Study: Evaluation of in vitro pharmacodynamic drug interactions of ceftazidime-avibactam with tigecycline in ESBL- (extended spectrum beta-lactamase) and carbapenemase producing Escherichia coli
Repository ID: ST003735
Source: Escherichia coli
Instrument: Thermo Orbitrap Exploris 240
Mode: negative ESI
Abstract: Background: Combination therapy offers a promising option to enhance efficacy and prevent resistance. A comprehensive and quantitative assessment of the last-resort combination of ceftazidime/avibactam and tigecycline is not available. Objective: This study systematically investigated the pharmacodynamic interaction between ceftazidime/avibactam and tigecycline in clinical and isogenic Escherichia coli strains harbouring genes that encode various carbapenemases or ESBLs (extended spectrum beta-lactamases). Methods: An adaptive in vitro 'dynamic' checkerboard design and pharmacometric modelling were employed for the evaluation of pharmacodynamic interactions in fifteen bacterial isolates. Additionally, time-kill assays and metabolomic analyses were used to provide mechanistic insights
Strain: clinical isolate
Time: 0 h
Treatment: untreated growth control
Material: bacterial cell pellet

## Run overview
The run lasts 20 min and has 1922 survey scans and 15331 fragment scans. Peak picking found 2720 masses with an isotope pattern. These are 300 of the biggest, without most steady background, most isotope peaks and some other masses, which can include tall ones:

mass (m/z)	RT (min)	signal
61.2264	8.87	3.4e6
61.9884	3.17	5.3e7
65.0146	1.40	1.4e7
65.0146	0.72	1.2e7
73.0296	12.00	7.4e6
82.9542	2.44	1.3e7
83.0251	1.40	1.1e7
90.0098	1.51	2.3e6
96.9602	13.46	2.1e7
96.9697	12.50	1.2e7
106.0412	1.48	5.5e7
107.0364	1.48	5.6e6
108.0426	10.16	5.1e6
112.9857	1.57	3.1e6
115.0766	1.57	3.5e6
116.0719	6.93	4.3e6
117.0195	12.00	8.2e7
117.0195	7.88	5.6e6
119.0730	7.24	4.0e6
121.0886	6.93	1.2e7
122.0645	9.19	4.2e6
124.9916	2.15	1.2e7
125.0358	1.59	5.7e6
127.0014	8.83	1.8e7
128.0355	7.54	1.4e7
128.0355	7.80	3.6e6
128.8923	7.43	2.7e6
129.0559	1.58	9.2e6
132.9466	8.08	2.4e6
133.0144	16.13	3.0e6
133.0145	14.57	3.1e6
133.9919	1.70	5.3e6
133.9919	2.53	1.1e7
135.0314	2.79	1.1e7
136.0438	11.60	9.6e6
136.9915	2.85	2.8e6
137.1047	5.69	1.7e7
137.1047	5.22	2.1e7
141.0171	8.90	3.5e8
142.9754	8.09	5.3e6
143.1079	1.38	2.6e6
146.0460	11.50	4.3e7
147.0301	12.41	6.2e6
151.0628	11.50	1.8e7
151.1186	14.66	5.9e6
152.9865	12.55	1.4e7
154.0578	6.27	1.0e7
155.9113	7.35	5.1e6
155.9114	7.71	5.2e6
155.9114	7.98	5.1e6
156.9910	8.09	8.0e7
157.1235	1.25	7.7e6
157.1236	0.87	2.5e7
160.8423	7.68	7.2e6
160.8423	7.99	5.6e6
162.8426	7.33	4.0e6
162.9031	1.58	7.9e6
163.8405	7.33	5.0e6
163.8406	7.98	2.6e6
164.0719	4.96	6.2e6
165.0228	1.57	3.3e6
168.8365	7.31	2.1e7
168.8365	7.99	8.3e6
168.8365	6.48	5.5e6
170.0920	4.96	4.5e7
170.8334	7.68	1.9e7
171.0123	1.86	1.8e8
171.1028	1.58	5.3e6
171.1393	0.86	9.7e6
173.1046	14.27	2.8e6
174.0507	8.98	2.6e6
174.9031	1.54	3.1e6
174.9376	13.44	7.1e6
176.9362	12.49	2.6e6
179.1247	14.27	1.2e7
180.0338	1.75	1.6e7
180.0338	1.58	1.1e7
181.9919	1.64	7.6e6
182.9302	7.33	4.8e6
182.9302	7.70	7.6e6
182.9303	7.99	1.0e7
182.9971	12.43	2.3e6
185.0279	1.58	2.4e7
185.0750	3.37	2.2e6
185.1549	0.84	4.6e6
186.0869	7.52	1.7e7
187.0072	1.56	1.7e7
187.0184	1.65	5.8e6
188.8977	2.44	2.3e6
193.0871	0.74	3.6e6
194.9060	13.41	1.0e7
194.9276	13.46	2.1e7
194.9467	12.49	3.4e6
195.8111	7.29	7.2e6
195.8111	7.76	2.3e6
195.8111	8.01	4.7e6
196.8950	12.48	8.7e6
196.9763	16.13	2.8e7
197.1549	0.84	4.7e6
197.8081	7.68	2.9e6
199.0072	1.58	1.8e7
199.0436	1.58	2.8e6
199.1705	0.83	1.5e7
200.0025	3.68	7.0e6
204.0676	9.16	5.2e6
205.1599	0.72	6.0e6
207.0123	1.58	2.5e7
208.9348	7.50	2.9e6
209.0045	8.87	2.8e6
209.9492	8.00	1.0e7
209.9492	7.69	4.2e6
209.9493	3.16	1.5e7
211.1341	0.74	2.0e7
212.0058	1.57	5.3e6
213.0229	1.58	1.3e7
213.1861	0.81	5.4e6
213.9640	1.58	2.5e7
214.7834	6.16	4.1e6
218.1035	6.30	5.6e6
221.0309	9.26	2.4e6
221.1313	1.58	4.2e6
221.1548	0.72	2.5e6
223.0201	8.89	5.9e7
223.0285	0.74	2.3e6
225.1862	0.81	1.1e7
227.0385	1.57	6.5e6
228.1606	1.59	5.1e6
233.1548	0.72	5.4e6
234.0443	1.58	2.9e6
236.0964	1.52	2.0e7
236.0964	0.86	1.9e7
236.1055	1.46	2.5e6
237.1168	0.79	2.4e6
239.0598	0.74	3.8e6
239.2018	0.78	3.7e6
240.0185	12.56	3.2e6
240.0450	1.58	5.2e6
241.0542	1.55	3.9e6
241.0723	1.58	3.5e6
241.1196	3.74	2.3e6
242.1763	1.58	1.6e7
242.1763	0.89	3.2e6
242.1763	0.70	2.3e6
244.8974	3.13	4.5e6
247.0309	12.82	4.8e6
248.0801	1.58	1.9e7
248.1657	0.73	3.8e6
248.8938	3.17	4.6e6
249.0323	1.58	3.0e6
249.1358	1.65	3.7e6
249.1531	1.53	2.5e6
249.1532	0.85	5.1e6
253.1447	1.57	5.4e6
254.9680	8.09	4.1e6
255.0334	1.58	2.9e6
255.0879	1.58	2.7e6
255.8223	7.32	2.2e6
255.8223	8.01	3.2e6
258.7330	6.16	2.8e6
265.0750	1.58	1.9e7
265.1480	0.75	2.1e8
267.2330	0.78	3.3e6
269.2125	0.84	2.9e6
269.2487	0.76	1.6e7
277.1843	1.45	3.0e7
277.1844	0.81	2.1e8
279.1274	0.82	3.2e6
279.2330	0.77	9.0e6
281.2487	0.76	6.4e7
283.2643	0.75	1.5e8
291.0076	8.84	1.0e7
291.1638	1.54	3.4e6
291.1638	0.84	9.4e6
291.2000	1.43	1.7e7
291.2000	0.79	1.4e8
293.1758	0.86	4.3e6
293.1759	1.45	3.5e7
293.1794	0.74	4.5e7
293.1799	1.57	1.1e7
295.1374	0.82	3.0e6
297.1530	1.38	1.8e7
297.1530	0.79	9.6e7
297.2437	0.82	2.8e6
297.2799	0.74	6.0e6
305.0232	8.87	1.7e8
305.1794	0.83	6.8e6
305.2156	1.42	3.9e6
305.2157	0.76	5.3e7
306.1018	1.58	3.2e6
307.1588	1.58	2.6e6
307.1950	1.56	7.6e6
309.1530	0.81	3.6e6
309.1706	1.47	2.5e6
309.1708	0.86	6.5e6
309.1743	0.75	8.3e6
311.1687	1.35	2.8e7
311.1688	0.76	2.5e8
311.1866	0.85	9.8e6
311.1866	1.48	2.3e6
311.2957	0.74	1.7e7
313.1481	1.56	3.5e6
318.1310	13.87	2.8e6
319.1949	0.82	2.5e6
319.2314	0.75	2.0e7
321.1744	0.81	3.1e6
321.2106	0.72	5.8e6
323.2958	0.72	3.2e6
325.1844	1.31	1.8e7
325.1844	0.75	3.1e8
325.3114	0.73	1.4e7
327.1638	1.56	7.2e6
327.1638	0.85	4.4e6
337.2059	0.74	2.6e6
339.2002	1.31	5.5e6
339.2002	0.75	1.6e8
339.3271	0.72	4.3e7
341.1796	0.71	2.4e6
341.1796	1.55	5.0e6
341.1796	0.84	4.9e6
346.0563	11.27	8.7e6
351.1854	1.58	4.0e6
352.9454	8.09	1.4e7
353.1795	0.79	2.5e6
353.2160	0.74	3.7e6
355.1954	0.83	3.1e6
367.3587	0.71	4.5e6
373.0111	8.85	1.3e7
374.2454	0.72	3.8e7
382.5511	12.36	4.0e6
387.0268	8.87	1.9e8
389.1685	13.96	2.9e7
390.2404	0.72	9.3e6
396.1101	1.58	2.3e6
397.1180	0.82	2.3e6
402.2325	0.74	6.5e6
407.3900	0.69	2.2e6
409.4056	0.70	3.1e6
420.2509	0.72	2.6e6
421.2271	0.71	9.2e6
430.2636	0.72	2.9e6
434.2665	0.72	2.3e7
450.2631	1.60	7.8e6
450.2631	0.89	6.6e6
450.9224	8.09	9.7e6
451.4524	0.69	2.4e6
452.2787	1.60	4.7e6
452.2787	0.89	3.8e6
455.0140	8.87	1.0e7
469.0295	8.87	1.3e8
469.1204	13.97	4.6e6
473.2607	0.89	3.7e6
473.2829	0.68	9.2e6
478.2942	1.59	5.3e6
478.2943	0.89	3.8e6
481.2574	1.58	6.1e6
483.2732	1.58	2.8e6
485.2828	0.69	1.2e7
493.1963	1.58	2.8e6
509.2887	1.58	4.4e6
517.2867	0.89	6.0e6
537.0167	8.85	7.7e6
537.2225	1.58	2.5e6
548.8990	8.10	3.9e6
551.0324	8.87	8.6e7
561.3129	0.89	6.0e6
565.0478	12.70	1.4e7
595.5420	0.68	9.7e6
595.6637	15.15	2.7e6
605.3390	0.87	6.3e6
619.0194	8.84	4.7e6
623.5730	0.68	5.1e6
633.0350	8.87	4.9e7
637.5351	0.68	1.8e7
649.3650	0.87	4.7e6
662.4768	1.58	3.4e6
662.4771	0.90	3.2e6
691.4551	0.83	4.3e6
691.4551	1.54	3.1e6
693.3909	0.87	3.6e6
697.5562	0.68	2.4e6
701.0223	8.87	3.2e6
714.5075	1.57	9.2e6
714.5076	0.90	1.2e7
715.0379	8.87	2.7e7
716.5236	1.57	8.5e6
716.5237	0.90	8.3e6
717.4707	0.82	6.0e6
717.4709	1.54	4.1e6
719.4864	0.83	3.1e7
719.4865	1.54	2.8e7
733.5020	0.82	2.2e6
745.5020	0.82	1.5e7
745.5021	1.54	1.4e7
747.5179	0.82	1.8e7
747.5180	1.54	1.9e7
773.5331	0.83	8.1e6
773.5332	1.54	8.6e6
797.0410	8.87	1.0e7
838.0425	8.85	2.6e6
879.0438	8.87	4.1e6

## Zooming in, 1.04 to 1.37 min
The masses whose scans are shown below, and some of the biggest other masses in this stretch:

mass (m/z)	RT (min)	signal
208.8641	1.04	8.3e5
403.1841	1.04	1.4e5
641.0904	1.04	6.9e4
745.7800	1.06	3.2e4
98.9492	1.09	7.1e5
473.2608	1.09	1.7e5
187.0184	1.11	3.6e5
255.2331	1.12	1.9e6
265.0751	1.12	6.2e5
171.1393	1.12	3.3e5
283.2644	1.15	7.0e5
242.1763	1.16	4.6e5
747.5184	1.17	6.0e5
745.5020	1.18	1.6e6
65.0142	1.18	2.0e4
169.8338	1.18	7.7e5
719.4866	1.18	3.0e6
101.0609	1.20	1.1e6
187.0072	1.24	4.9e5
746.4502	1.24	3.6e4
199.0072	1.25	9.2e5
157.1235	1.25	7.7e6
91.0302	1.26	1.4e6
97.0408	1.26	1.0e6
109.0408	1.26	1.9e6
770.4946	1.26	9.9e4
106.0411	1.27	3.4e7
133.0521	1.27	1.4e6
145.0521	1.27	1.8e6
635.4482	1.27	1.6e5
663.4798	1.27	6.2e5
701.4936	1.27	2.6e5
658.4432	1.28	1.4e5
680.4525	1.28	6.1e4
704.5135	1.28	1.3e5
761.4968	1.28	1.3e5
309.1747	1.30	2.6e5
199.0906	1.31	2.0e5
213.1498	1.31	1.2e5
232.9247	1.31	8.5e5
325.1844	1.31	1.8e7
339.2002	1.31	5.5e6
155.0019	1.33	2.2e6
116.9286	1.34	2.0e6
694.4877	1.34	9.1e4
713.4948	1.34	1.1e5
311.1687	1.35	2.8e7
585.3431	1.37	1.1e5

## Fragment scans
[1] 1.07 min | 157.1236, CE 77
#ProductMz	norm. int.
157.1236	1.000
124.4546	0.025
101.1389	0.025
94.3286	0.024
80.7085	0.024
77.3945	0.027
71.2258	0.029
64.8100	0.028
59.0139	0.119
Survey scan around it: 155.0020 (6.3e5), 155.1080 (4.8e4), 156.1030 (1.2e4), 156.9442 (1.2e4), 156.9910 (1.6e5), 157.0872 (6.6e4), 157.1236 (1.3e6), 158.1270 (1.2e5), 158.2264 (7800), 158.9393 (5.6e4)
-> The ion is C9H17O2-. A better scan would help confirm this.

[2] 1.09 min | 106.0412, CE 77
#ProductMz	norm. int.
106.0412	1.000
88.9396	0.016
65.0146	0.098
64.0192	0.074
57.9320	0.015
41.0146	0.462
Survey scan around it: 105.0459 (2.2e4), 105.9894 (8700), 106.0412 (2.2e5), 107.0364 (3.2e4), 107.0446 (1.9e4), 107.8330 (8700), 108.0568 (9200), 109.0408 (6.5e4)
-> Likely formula C5H5N3 ([M-H]-, ion C5H4N3-).
Assigned peaks:
- m/z 106.0412 C5H4N3- precursor
- m/z 65.0146 C3HN2- (loss of C2H3N)
- m/z 64.0192 C4H2N- (loss of CH2N2)
Ranked candidates for C5H5N3 [M-H]-:
- 5-ethynyl-1H-imidazol-2-amine, C#Cc1cnc(N)[nH]1, p=11%
- CC(CC#N)=NC#N (in silico), p=4%
- something else, p=85%

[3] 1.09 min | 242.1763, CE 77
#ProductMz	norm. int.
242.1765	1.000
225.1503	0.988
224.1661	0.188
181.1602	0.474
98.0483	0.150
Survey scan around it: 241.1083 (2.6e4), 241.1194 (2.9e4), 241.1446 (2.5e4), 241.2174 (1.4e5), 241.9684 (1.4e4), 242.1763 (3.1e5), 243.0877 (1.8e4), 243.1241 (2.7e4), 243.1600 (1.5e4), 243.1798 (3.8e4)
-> Likely formula C13H25NO3 ([M-H]-, ion C13H24NO3-). Likely class: Fatty Acyls.
Assigned peaks:
- m/z 242.1765 C13H24NO3- precursor
- m/z 225.1503 C13H21O3- (loss of NH3)
- m/z 224.1661 C13H22NO2- (loss of H2O)
- m/z 181.1602 C12H21O- (loss of CH3NO2)
Ranked candidates for C13H25NO3 [M-H]-:
- 13-amino-13-oxotridecanoic acid, NC(=O)CCCCCCCCCCCC(=O)O (in silico), p=17%
- something else, p=83%

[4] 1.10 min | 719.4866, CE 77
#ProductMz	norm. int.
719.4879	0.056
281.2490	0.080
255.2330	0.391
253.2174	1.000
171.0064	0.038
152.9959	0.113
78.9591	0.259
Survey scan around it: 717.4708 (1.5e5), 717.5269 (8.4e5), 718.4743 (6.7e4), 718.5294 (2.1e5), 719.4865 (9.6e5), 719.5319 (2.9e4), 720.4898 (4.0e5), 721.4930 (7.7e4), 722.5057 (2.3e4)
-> Fragments are those of a phosphatidylglycerol (or its isomer BMP). Mass fits PG 16:0_16:1, C38H73O10P, as [M-H]-.
Assigned peaks:
- m/z 719.4879 C38H72O10P- precursor
- m/z 281.2490 C18H33O2-
- m/z 255.2330 C16H31O2-
- m/z 253.2174 C16H29O2-
- m/z 152.9959 C3H6O5P-
- m/z 78.9591 O3P-

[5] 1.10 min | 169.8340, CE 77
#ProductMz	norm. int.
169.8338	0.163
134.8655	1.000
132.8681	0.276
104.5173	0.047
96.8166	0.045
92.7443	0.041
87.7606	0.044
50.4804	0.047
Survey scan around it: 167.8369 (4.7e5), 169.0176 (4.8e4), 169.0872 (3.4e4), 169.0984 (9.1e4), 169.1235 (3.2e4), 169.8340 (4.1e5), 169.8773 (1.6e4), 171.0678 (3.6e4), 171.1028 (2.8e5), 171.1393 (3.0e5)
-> Reads as inorganic or metal-containing ion. A better scan would help confirm this.

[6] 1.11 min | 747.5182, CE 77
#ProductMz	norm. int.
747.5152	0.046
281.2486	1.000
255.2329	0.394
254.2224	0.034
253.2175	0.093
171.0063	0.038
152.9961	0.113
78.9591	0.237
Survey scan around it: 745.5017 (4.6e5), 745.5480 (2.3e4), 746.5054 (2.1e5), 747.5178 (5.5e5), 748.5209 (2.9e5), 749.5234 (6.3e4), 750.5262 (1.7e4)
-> phosphatidylglycerol (or its isomer BMP); PG 16:0_18:1; C40H77O10P; [M-H]-.
Assigned peaks:
- m/z 747.5152 C40H76O10P- precursor
- m/z 281.2486 C18H33O2-
- m/z 255.2329 C16H31O2-
- m/z 253.2175 C16H29O2-
- m/z 152.9961 C3H6O5P-
- m/z 78.9591 O3P-

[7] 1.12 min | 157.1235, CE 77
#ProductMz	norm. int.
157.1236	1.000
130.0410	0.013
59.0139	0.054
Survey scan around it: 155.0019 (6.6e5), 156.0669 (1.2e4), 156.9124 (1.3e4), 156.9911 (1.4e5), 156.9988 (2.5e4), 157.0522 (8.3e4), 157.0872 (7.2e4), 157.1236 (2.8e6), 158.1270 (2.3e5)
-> Likely formula C9H18O2 ([M-H]-, ion C9H17O2-).
Assigned peaks:
- m/z 157.1236 C9H17O2- precursor
- m/z 59.0139 C2H3O2- (loss of C7H14)
Ranked candidates for C9H18O2 [M-H]-:
- 3,5,5-trimethyl-hexanoic acid, CC(CC(=O)O)CC(C)(C)C, p=10%
- something else, p=90%

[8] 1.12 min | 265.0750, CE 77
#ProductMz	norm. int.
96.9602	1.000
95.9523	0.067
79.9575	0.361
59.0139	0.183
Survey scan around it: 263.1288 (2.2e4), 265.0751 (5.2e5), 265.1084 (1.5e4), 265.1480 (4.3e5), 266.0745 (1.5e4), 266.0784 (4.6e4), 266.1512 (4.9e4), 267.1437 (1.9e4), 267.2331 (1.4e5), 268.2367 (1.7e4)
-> Ion formula probably C10H17O6S-.
Assigned peaks:
- m/z 96.9602 HO4S-
- m/z 59.0139 C2H3O2-

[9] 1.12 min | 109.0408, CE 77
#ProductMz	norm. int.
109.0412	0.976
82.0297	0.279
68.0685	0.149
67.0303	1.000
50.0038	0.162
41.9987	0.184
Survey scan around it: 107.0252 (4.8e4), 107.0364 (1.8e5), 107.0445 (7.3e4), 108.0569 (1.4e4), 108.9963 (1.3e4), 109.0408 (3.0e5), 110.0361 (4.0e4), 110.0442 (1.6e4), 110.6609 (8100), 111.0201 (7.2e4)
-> Likely formula C5H6N2O ([M-H]-, ion C5H5N2O-).
Assigned peaks:
- m/z 109.0412 C5H5N2O- precursor
- m/z 82.0297 C4H4NO- (loss of HCN)
- m/z 67.0303 C3H3N2- (loss of C2H2O)
- m/z 50.0038 C3N- (loss of C2H5NO)
- m/z 41.9987 CNO- (loss of C4H5N)
Ranked candidates for C5H6N2O [M-H]-:
- N-[(Z)-2-cyanoethenyl]acetamide, CC(=O)NC=CC#N, p=35%
- N-(1-cyanoethenyl)acetamide, C=C(C#N)NC(C)=O, p=12%
- 1-Acetylimidazole, CC(=O)n1ccnc1, p=4%
- something else, p=49%

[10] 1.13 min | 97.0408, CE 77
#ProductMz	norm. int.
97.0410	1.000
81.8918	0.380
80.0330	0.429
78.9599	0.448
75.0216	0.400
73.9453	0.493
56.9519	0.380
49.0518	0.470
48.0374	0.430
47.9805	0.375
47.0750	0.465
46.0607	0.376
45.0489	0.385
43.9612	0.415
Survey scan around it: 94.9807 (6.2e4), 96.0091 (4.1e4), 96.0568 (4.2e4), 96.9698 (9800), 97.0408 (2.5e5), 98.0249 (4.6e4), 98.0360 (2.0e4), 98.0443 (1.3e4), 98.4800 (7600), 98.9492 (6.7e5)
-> Ion formula probably C4H5N2O-. A better scan would help confirm this. Some main peaks are unassigned, so the spectrum may be mixed.

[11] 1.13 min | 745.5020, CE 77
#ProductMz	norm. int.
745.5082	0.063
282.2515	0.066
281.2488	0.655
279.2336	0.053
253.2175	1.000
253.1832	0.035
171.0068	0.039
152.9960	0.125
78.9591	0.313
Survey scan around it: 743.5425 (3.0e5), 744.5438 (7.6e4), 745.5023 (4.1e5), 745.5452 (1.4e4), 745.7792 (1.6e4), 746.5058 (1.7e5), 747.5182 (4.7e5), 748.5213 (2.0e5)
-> PG 16:1_18:1, C40H75O10P, [M-H]-; phosphatidylglycerol (or its isomer BMP) by its class-specific fragments.
Assigned peaks:
- m/z 745.5082 C40H74O10P- precursor
- m/z 281.2488 C18H33O2-
- m/z 279.2336 C18H31O2-
- m/z 253.2175 C16H29O2-
- m/z 152.9960 C3H6O5P-
- m/z 78.9591 O3P-

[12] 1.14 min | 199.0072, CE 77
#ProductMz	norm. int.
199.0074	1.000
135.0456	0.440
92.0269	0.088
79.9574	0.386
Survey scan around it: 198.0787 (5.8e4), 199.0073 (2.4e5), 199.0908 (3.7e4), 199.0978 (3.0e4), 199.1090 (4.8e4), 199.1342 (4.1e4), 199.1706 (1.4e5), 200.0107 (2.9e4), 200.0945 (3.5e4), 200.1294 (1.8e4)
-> Likely formula C8H8O4S ([M-H]-, ion C8H7O4S-).
Assigned peaks:
- m/z 199.0074 C8H7O4S- precursor
- m/z 135.0456 C8H7O2- (loss of O2S)
- m/z 92.0269 C6H4O-•
Ranked candidates for C8H8O4S [M-H]-:
- 4-acetylbenzenesulfonic acid, CC(=O)c1ccc(S(=O)(=O)O)cc1, p=37%
- 2-acetylbenzenesulfonic acid, CC(=O)c1ccccc1S(=O)(=O)O, p=4%
- something else, p=59%

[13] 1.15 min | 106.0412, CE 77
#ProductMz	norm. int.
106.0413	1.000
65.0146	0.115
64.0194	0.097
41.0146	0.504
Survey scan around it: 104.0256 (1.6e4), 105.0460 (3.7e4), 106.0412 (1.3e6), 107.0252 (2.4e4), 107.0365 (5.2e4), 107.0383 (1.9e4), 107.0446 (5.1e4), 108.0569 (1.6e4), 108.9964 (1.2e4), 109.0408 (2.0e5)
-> Likely formula C5H5N3 ([M-H]-, ion C5H4N3-).
Assigned peaks:
- m/z 106.0413 C5H4N3- precursor
- m/z 65.0146 C3HN2- (loss of C2H3N)
- m/z 64.0194 C4H2N- (loss of CH2N2)
Ranked candidates for C5H5N3 [M-H]-:
- 5-ethynyl-1H-imidazol-2-amine, C#Cc1cnc(N)[nH]1, p=11%
- CC(CC#N)=NC#N (in silico), p=4%
- something else, p=85%

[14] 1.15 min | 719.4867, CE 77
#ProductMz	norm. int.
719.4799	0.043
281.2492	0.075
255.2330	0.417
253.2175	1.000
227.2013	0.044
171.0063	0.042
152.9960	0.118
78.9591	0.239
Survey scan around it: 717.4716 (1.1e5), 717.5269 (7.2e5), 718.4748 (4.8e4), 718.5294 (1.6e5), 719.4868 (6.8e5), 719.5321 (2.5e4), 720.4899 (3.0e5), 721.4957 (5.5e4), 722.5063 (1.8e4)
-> Level 3: PG 16:0_16:1 | C38H73O10P | [M-H]-.
Assigned peaks:
- m/z 719.4799 C38H72O10P- precursor
- m/z 281.2492 C18H33O2-
- m/z 255.2330 C16H31O2-
- m/z 253.2175 C16H29O2-
- m/z 227.2013 C14H27O2-
- m/z 171.0063 C3H8O6P-
- m/z 152.9960 C3H6O5P-
- m/z 78.9591 O3P-

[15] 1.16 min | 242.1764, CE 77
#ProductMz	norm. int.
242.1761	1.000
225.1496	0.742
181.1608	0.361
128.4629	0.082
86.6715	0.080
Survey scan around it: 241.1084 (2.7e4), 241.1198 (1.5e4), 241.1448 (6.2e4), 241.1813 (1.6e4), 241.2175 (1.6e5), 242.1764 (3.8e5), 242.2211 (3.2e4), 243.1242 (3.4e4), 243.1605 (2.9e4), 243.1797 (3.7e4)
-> Likely formula C13H25NO3 ([M-H]-, ion C13H24NO3-). Likely class: Fatty Acyls.
Assigned peaks:
- m/z 242.1761 C13H24NO3- precursor
- m/z 225.1496 C13H21O3- (loss of NH3)
- m/z 181.1608 C12H21O- (loss of CH3NO2)
Ranked candidates for C13H25NO3 [M-H]-:
- 13-amino-13-oxotridecanoic acid, NC(=O)CCCCCCCCCCCC(=O)O (in silico), p=17%
- something else, p=83%

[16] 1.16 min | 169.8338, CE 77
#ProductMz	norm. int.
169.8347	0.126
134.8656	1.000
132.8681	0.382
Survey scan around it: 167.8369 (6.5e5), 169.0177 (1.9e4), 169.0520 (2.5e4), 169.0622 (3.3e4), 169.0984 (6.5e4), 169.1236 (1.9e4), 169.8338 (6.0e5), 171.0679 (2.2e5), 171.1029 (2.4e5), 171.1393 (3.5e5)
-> Reads as inorganic or metal-containing ion.

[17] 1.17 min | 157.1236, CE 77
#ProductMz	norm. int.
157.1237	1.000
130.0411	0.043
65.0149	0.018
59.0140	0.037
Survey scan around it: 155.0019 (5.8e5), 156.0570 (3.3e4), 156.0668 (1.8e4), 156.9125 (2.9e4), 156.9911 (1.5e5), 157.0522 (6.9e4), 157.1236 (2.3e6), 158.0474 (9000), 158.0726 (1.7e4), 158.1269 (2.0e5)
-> Likely formula C9H18O2 ([M-H]-, ion C9H17O2-).

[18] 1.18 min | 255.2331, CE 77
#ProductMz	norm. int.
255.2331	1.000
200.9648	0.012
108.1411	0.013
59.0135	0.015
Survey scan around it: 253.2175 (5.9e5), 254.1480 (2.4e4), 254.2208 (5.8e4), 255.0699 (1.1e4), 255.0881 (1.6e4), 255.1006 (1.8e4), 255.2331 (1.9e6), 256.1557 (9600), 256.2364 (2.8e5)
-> The ion is C16H31O2-. May be an in-source fragment.

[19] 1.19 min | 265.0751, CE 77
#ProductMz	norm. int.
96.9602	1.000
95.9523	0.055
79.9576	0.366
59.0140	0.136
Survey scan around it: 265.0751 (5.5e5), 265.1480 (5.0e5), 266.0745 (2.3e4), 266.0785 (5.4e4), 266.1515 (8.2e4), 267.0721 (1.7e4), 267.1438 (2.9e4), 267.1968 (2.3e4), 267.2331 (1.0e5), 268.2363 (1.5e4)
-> Ion formula probably C10H17O6S-.
Assigned peaks:
- m/z 96.9602 HO4S-
- m/z 59.0140 C2H3O2-

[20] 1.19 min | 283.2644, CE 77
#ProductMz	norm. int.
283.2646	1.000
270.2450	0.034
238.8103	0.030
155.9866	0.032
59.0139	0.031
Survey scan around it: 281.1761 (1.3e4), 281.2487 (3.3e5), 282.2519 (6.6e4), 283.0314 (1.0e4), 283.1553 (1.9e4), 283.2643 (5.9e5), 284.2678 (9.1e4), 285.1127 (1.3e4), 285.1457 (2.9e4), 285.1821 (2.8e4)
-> Likely formula C18H36O2 ([M-H]-, ion C18H35O2-).

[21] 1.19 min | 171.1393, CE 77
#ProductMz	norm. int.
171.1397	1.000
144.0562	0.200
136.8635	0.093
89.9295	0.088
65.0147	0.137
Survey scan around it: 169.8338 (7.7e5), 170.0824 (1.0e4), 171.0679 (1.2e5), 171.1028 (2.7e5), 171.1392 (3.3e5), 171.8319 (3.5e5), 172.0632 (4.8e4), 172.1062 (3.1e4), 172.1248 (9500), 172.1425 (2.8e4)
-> The ion is C10H19O2-. The spectrum may be mixed.

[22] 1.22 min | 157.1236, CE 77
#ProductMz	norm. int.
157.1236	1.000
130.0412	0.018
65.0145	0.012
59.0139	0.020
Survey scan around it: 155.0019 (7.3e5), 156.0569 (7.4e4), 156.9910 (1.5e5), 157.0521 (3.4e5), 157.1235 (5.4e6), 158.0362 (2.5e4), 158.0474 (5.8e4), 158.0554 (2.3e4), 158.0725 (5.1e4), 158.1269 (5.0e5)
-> Likely formula C9H18O2 ([M-H]-, ion C9H17O2-).

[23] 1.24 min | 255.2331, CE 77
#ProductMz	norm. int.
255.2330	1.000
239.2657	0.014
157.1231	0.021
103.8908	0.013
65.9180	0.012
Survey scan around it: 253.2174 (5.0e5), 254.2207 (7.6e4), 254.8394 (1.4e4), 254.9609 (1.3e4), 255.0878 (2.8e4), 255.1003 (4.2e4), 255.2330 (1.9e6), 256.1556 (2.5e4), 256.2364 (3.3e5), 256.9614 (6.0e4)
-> The ion is C16H31O2-. May be an in-source fragment.

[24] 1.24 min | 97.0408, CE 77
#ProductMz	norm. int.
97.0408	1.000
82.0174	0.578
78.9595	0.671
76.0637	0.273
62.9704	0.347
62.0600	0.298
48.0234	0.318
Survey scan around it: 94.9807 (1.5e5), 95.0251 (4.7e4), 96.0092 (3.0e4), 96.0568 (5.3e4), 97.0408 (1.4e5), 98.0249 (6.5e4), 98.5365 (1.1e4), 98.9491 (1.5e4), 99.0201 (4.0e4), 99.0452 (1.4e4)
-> The ion is C4H5N2O-. A better scan would help confirm this. Some main peaks are unassigned, so the spectrum may be mixed.

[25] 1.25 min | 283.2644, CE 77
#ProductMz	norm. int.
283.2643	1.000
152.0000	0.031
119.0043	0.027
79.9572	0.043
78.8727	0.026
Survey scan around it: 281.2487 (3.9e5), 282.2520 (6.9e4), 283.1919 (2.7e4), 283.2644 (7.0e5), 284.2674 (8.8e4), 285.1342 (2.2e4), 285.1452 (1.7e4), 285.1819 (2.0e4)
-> The ion is C18H35O2-.

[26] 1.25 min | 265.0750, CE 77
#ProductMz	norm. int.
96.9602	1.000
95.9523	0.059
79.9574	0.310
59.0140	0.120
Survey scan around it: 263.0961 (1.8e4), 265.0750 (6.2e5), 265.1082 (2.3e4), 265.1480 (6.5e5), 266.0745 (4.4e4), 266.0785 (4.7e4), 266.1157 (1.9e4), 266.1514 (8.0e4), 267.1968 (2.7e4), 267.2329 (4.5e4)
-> Ion formula probably C10H17O6S-. The spectrum may be mixed.
Assigned peaks:
- m/z 96.9602 HO4S-
- m/z 59.0140 C2H3O2-

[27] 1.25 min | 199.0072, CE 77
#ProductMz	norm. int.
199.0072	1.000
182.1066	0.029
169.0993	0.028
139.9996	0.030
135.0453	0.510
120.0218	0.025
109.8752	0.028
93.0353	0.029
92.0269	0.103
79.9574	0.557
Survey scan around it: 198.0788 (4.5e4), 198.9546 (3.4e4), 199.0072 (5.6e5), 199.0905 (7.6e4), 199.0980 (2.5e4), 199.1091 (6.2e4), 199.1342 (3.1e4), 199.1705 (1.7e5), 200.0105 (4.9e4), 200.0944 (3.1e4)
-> [M-H]- of C8H8O4S, probably 4-acetylbenzenesulfonic acid, CC(=O)c1ccc(S(=O)(=O)O)cc1. Likely class: Organooxygen compounds.
Assigned peaks:
- m/z 199.0072 C8H7O4S- precursor
- m/z 135.0453 C8H7O2- (loss of O2S)
- m/z 93.0353 C6H5O-
- m/z 92.0269 C6H4O-•
Ranked candidates for C8H8O4S [M-H]-:
- 4-acetylbenzenesulfonic acid, CC(=O)c1ccc(S(=O)(=O)O)cc1, p=72%
- something else, p=28%

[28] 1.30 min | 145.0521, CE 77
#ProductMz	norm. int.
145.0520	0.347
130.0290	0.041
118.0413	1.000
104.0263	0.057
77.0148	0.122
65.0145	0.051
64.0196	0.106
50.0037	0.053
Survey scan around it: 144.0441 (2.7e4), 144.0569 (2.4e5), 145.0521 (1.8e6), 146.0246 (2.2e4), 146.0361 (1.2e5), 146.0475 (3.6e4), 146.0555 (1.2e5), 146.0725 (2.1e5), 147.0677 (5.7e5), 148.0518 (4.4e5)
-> The ion is C7H5N4-. A better scan would help confirm this.
Assigned peaks:
- m/z 145.0520 C7H5N4- precursor
- m/z 118.0413 C6H4N3- (loss of HCN)
- m/z 77.0148 C4HN2- (loss of C3H4N2)
- m/z 65.0145 C3HN2- (loss of C4H4N2)
- m/z 64.0196 C4H2N- (loss of C3H3N3)
- m/z 50.0037 C3N- (loss of C4H5N3)

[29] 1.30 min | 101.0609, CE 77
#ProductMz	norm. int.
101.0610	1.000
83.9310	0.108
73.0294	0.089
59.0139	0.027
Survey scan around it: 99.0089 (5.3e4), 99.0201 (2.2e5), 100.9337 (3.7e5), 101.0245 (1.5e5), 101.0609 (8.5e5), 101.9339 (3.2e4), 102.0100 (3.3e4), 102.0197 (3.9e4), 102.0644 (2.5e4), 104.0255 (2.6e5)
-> Likely formula C5H10O2 ([M-H]-, ion C5H9O2-).
Assigned peaks:
- m/z 101.0610 C5H9O2- precursor
- m/z 73.0294 C3H5O2- (loss of C2H4)
- m/z 59.0139 C2H3O2- (loss of C3H6)
Ranked candidates for C5H10O2 [M-H]-:
- 2-methylbutanoate, CCC(C)C(=O)O, p=34%
- Pivalic acid, CC(C)(C)C(=O)O, p=9%
- Ethyl propionate, CCOC(=O)CC, p=6%
- something else, p=51%

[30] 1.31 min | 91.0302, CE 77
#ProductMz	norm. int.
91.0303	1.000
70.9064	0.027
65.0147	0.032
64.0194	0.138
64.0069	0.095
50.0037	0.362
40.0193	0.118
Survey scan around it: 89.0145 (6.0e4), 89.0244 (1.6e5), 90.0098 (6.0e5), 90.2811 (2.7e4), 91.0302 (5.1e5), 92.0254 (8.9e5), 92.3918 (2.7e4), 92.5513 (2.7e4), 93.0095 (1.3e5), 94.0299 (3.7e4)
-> The ion is C5H3N2-.
Assigned peaks:
- m/z 91.0303 C5H3N2- precursor
- m/z 65.0147 C3HN2- (loss of C2H2)
- m/z 64.0194 C4H2N- (loss of HCN)
- m/z 64.0069 C3N2-•
- m/z 50.0037 C3N- (loss of C2H3N)

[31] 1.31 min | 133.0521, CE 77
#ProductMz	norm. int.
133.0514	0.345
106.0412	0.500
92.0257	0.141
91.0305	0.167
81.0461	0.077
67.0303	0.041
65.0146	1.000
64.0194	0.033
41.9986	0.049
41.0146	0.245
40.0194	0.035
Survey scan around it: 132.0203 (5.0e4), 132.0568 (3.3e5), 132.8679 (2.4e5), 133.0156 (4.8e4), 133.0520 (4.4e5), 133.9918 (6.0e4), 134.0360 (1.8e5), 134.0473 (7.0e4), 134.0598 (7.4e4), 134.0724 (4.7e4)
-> The ion is C6H5N4-.
Assigned peaks:
- m/z 133.0514 C6H5N4- precursor
- m/z 106.0412 C5H4N3- (loss of HCN)
- m/z 92.0257 C4H2N3- (loss of C2H3N)
- m/z 91.0305 C5H3N2- (loss of CH2N2)
- m/z 67.0303 C3H3N2- (loss of C3H2N2)
- m/z 65.0146 C3HN2- (loss of C3H4N2)

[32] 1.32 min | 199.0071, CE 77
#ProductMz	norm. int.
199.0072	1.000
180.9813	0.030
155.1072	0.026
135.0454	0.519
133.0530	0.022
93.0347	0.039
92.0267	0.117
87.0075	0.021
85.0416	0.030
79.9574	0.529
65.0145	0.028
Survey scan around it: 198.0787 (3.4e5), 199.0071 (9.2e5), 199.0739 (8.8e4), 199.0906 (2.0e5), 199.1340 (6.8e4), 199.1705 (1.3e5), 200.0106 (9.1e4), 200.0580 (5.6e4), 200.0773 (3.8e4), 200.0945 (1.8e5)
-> [M-H]- of C8H8O4S, probably 4-acetylbenzenesulfonic acid, CC(=O)c1ccc(S(=O)(=O)O)cc1. Likely class: Organooxygen compounds.
Assigned peaks:
- m/z 199.0072 C8H7O4S- precursor
- m/z 135.0454 C8H7O2- (loss of O2S)
- m/z 93.0347 C6H5O-
- m/z 92.0267 C6H4O-•
Ranked candidates for C8H8O4S [M-H]-:
- 4-acetylbenzenesulfonic acid, CC(=O)c1ccc(S(=O)(=O)O)cc1, p=72%
- something else, p=28%

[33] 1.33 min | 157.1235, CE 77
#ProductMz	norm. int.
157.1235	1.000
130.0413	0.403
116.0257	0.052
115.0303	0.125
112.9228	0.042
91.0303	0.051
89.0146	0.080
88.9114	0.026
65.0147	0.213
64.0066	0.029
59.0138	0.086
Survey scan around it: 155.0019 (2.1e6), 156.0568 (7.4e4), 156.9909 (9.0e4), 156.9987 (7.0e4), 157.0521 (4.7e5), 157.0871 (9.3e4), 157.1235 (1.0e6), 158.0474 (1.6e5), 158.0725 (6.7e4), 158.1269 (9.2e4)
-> Likely formula C9H18O2 ([M-H]-, ion C9H17O2-).

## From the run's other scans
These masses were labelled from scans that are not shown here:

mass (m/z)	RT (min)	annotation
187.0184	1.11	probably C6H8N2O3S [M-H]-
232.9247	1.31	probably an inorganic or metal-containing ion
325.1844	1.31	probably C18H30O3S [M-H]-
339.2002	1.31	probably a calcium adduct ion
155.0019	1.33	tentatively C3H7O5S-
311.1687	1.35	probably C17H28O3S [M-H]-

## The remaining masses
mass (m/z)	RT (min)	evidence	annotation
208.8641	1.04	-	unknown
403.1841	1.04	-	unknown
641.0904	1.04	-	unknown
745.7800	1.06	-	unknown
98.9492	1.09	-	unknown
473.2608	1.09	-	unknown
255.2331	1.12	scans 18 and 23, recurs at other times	probably C16H31O2- (perhaps background, or a peak's tail)
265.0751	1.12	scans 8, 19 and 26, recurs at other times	tentatively C10H17O6S- (perhaps background, or a peak's tail)
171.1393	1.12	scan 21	probably C10H19O2- (the spectrum may be mixed)
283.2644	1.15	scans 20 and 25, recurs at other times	probably C18H36O2 [M-H]- (perhaps background, or a peak's tail)
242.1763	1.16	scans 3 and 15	probably C13H25NO3 [M-H]-
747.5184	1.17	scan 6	PG 16:0_18:1 or its isomer BMP, C40H77O10P [M-H]-
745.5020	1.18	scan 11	PG 16:1_18:1 or its isomer BMP, C40H75O10P [M-H]-
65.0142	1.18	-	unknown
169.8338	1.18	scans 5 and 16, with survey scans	probably an isotope peak of 167.8369
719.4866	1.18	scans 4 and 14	PG 16:0_16:1 or its isomer BMP, C38H73O10P [M-H]-
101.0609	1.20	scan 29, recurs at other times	probably C5H10O2 [M-H]- (perhaps background, or a peak's tail)
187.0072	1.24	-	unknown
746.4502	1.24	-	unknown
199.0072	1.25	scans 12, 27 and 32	likely 4-acetylbenzenesulfonic acid, C8H8O4S [M-H]-
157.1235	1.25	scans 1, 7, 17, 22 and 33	probably C9H18O2 [M-H]-
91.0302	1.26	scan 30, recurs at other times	C5H3N2- (perhaps background, or a peak's tail)
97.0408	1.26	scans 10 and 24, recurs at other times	tentatively C4H5N2O- (the spectrum may be mixed) (perhaps background, or a peak's tail)
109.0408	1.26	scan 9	probably C5H6N2O [M-H]-
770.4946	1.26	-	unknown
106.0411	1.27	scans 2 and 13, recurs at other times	probably C5H5N3 [M-H]- (perhaps background, or a peak's tail)
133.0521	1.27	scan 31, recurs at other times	C6H5N4- (perhaps background, or a peak's tail)
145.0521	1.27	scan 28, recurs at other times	probably C7H5N4- (perhaps background, or a peak's tail)
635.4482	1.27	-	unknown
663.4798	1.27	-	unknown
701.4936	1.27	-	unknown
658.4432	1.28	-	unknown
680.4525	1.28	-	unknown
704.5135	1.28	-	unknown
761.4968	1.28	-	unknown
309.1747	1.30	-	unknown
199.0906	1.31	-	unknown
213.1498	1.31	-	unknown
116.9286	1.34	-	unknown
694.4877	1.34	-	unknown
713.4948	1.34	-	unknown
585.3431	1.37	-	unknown